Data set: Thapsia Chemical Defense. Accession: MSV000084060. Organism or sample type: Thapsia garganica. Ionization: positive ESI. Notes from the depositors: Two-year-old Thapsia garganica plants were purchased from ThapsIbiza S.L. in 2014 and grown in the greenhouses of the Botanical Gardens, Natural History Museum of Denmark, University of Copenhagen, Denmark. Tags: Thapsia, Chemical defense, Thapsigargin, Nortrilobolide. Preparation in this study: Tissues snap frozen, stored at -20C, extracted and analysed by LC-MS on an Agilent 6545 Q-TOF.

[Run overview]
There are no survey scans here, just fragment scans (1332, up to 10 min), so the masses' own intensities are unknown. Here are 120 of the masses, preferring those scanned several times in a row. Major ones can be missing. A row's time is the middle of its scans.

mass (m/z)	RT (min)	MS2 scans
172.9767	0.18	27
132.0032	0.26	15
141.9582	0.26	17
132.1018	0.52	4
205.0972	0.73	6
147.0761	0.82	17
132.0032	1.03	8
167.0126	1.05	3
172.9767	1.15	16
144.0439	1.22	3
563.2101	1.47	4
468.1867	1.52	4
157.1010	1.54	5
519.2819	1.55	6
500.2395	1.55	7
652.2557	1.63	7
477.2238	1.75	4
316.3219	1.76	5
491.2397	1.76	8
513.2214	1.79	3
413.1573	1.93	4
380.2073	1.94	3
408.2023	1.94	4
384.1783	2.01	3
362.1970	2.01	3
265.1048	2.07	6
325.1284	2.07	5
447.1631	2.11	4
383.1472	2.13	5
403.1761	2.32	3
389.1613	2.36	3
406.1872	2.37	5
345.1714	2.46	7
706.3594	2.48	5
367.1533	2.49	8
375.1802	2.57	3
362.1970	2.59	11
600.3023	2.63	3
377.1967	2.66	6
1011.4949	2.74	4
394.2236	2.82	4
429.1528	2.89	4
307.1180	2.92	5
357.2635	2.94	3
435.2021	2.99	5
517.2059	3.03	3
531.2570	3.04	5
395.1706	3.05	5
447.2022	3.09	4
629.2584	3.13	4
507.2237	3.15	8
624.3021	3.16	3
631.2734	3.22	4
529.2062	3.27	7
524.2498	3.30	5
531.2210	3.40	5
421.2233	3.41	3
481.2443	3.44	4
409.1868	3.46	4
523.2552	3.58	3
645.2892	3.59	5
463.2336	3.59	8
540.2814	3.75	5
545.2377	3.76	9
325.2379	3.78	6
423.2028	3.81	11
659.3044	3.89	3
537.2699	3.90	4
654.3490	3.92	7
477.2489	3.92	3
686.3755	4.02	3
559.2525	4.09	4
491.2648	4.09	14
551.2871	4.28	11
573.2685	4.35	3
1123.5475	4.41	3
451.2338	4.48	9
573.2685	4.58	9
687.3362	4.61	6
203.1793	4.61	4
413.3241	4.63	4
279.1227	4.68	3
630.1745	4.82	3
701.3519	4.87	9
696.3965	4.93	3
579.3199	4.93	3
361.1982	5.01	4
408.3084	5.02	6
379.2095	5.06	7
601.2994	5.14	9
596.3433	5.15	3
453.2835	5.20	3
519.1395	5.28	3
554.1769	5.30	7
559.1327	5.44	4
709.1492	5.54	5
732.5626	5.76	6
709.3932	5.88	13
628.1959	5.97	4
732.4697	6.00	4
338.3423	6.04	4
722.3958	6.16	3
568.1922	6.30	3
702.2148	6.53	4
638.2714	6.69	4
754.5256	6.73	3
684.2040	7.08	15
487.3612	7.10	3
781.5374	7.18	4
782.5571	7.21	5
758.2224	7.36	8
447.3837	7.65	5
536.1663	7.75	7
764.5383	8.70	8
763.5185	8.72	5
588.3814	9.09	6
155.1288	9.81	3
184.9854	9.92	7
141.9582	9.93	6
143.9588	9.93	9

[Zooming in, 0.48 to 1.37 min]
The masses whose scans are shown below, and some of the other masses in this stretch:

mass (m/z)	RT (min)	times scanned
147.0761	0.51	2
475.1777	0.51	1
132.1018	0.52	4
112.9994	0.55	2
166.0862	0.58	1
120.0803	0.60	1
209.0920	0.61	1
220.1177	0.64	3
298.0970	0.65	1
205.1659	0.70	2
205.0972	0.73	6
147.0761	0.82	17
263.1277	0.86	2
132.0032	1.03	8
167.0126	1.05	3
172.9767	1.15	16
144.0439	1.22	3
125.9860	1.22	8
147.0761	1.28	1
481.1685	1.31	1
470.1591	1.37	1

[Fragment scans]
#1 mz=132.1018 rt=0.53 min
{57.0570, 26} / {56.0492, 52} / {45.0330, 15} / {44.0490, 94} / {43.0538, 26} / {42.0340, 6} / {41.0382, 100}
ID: C6H14NO2+; most likely C6H13NO2 as [M+H]+. No structure assigned.
Peak formulas, by exact mass:
  41.0382 C3H5+ (loss of C3H9NO2)
  42.0340 C2H4N+ (loss of C4H10O2)
  43.0538 C3H7+ (loss of C3H7NO2)
  44.0490 C2H6N+ (loss of C4H8O2)
  45.0330 C2H5O+ (loss of C4H9NO)
  56.0492 C3H6N+ (loss of C3H8O2)
Structure candidates for C6H13NO2 [M+H]+, most likely first:
  Leucine, CC(C)CC(N)C(=O)O (0.40)
  Isoleucine, CCC(C)C(N)C(=O)O (0.20)
  other (0.40)

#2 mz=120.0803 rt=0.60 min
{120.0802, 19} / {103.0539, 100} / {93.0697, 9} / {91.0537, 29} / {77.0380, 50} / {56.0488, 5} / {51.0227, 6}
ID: Composition C8H10N+; not identified further.
Peak formulas, by exact mass:
  51.0227 C4H3+ (loss of C4H7N)
  56.0488 C3H6N+ (loss of C5H4)
  77.0380 C6H5+ (loss of C2H5N)
  91.0537 C7H7+ (loss of CH3N)
  93.0697 C7H9+ (loss of HCN)
  103.0539 C8H7+ (loss of NH3)
  120.0802 C8H10N+ (precursor)

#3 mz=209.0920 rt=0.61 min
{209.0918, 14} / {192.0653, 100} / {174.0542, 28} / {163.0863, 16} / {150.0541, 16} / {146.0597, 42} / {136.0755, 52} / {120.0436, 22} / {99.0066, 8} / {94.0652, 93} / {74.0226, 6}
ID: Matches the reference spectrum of Kynurenine. Formula C10H12N2O3, ion [M+H]+, structure Nc1ccccc1C(=O)CC(N)C(=O)O.
Peak formulas, by exact mass:
  74.0226 C2H4NO2+
  94.0652 C6H8N+ from *c1ccccc1N
  99.0066 C4H3O3+
  120.0436 C7H6NO+ from *C(=O)c1ccccc1N
  136.0755 C8H10NO+ from *CC(=O)c1ccccc1N
  146.0597 C9H8NO+ (loss of CH5NO2)
  150.0541 C8H8NO2+ (loss of C2H5NO)
  163.0863 C9H11N2O+ (loss of CH2O2)
  174.0542 C10H8NO2+ (loss of H2O + NH3)
  192.0653 C10H10NO3+ (loss of NH3)
  209.0918 C10H13N2O3+ (precursor)

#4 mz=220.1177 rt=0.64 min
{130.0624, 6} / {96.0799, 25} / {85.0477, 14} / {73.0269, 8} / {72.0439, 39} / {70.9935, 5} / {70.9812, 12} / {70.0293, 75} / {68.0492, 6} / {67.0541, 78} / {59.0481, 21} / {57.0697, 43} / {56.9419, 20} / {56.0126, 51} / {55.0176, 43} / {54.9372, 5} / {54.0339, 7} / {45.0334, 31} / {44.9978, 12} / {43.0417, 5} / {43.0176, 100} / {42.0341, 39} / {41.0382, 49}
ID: C9H17NO5, [M+H]+: pantothenic acid or an isomer (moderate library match). CC(C)(CO)C(O)C(=O)NCCC(=O)O.
Peak formulas, by exact mass:
  41.0382 C3H5+
  42.0341 C2H4N+
  43.0176 C2H3O+
  45.0334 C2H5O+
  55.0176 C3H3O+
  56.0126 C2H2NO+
  57.0697 C4H9+
  59.0481 C3H7O+
  67.0541 C5H7+
  70.0293 C3H4NO+
  72.0439 C3H6NO+
  96.0799 C6H10N+

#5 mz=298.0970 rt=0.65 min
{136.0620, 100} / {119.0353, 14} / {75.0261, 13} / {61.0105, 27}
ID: C11H15N5O3S, seen as [M+H]+. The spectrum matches 5'-methylthioadenosine, CSCC1OC(n2cnc3c(N)ncnc32)C(O)C1O (MSI level 2).
Peak formulas, by exact mass:
  61.0105 C2H5S+
  75.0261 C3H7S+
  119.0353 C5H3N4+
  136.0620 C5H6N5+ protonated adenine

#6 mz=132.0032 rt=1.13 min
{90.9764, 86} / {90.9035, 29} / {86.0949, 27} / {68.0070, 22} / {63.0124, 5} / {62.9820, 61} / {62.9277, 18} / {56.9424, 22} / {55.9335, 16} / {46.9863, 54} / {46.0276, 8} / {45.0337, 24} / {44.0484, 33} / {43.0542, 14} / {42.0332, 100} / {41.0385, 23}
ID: Reads as inorganic or metal-containing ion.

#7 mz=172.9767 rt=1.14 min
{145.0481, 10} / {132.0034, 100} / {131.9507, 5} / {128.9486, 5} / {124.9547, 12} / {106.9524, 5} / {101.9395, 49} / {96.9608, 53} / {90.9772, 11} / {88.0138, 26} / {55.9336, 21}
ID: Reads as inorganic or metal-containing ion.

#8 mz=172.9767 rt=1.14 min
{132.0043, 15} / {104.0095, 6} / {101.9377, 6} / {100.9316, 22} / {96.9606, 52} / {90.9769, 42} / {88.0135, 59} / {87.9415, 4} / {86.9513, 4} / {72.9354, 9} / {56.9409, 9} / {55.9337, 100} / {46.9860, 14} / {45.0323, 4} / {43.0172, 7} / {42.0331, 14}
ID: Reads as inorganic or metal-containing ion.

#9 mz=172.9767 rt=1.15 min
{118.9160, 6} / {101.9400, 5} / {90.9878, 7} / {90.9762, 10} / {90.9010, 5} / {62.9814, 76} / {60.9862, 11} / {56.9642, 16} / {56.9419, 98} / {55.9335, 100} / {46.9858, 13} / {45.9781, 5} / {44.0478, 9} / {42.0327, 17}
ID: Reads as inorganic or metal-containing ion.

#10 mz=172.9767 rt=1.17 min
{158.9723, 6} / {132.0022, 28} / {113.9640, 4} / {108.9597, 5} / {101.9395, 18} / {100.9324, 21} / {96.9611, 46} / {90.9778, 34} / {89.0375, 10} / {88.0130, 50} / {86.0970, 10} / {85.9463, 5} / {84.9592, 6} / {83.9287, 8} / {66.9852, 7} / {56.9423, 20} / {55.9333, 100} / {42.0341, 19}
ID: Reads as inorganic or metal-containing ion.

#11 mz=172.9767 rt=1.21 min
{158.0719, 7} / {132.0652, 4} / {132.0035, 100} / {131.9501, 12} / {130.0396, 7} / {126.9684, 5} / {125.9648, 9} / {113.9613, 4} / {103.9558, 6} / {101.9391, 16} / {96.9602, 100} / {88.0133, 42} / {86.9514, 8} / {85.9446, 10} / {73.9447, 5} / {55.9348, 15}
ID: Reads as inorganic or metal-containing ion.

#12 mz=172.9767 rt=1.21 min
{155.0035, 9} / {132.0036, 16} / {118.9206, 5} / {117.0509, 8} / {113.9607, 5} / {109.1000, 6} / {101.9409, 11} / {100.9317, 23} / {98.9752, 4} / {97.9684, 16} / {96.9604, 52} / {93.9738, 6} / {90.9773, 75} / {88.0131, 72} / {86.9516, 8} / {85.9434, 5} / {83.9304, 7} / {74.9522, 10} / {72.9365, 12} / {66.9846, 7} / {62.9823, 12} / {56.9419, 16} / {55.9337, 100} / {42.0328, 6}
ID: Reads as inorganic or metal-containing ion.

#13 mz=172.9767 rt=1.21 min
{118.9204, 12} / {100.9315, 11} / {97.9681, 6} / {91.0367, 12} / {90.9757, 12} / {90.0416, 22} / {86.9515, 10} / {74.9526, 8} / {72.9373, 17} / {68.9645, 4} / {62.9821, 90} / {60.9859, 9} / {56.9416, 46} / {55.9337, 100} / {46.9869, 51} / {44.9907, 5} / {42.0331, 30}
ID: Reads as inorganic or metal-containing ion.

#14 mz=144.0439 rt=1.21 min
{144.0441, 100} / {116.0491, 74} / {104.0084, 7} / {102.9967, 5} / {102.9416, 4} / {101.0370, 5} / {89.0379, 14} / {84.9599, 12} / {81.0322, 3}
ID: C9H6NO+; most likely C9H5NO as [M+H]+. No structure assigned. This scan alone may not settle the call.
Peak formulas, by exact mass:
  89.0379 C7H5+ (loss of C2HNO)
  116.0491 C8H6N+ (loss of CO)
  144.0441 C9H6NO+ (precursor)

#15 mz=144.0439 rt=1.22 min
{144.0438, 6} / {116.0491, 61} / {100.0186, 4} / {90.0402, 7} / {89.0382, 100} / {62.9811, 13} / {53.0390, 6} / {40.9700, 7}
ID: Composition C9H6NO+; not identified further. May be an in-source fragment.
Peak formulas, by exact mass:
  89.0382 C7H5+ (loss of C2HNO)
  116.0491 C8H6N+ (loss of CO)
  144.0438 C9H6NO+ (precursor)

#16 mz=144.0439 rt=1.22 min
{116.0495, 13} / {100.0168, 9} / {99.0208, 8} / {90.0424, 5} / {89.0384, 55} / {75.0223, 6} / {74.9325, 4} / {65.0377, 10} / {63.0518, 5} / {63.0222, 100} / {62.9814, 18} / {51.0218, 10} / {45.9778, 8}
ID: C9H6NO+; most likely C9H5NO as [M+H]+. No structure assigned. This scan alone may not settle the call.
Peak formulas, by exact mass:
  51.0218 C4H3+ (loss of C5H3NO)
  63.0222 C5H3+ (loss of C4H3NO)
  89.0384 C7H5+ (loss of C2HNO)
  116.0495 C8H6N+ (loss of CO)

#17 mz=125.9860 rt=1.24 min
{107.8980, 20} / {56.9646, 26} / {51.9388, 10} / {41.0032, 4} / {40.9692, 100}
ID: Reads as inorganic or metal-containing ion.

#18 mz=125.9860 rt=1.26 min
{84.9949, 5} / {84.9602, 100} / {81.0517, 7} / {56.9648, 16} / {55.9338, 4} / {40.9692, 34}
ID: Reads as inorganic or metal-containing ion.

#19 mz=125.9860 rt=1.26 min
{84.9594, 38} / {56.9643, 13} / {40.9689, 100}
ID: Reads as inorganic or metal-containing ion.

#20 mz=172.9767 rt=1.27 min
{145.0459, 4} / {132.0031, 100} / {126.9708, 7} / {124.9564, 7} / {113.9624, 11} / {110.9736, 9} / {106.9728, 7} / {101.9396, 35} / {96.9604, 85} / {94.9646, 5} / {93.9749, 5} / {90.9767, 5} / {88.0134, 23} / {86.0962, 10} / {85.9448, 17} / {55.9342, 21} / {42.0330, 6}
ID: Reads as inorganic or metal-containing ion.

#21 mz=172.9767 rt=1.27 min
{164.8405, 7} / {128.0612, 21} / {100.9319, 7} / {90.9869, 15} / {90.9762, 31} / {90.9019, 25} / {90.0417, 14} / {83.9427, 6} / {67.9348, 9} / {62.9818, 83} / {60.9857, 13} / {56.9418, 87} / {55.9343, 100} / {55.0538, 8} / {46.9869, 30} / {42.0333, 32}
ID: Reads as inorganic or metal-containing ion.

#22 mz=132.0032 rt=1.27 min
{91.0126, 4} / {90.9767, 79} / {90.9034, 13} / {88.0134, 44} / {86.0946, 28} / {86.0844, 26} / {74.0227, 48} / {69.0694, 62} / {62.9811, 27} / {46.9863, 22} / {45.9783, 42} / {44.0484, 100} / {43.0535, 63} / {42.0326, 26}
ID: Likely salt cluster ion: C3H4NO2Na2+.

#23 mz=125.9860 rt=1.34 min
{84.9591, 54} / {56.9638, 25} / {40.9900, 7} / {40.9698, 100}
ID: Reads as inorganic or metal-containing ion.

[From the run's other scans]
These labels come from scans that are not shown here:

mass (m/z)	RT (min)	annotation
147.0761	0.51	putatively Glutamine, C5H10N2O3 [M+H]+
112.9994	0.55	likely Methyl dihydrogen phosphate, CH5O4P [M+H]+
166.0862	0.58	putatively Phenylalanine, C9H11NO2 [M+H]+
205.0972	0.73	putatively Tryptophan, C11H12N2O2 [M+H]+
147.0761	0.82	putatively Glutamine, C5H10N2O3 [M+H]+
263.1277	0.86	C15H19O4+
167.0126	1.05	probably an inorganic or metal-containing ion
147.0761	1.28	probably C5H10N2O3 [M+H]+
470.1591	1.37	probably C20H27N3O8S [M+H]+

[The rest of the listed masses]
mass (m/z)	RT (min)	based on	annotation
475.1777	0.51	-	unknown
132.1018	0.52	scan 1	probably C6H13NO2 [M+H]+
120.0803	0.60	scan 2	C8H10N+
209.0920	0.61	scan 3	putatively Kynurenine, C10H12N2O3 [M+H]+
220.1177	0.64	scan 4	tentatively pantothenic acid or an isomer, C9H17NO5 [M+H]+
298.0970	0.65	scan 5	putatively 5'-methylthioadenosine, C11H15N5O3S [M+H]+
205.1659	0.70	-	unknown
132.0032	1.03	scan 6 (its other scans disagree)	probably an inorganic or metal-containing ion
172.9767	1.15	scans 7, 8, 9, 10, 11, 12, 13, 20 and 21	probably an inorganic or metal-containing ion
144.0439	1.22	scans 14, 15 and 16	probably C9H5NO [M+H]+
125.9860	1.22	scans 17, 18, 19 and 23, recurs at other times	probably an inorganic or metal-containing ion (perhaps background, or a peak's tail)
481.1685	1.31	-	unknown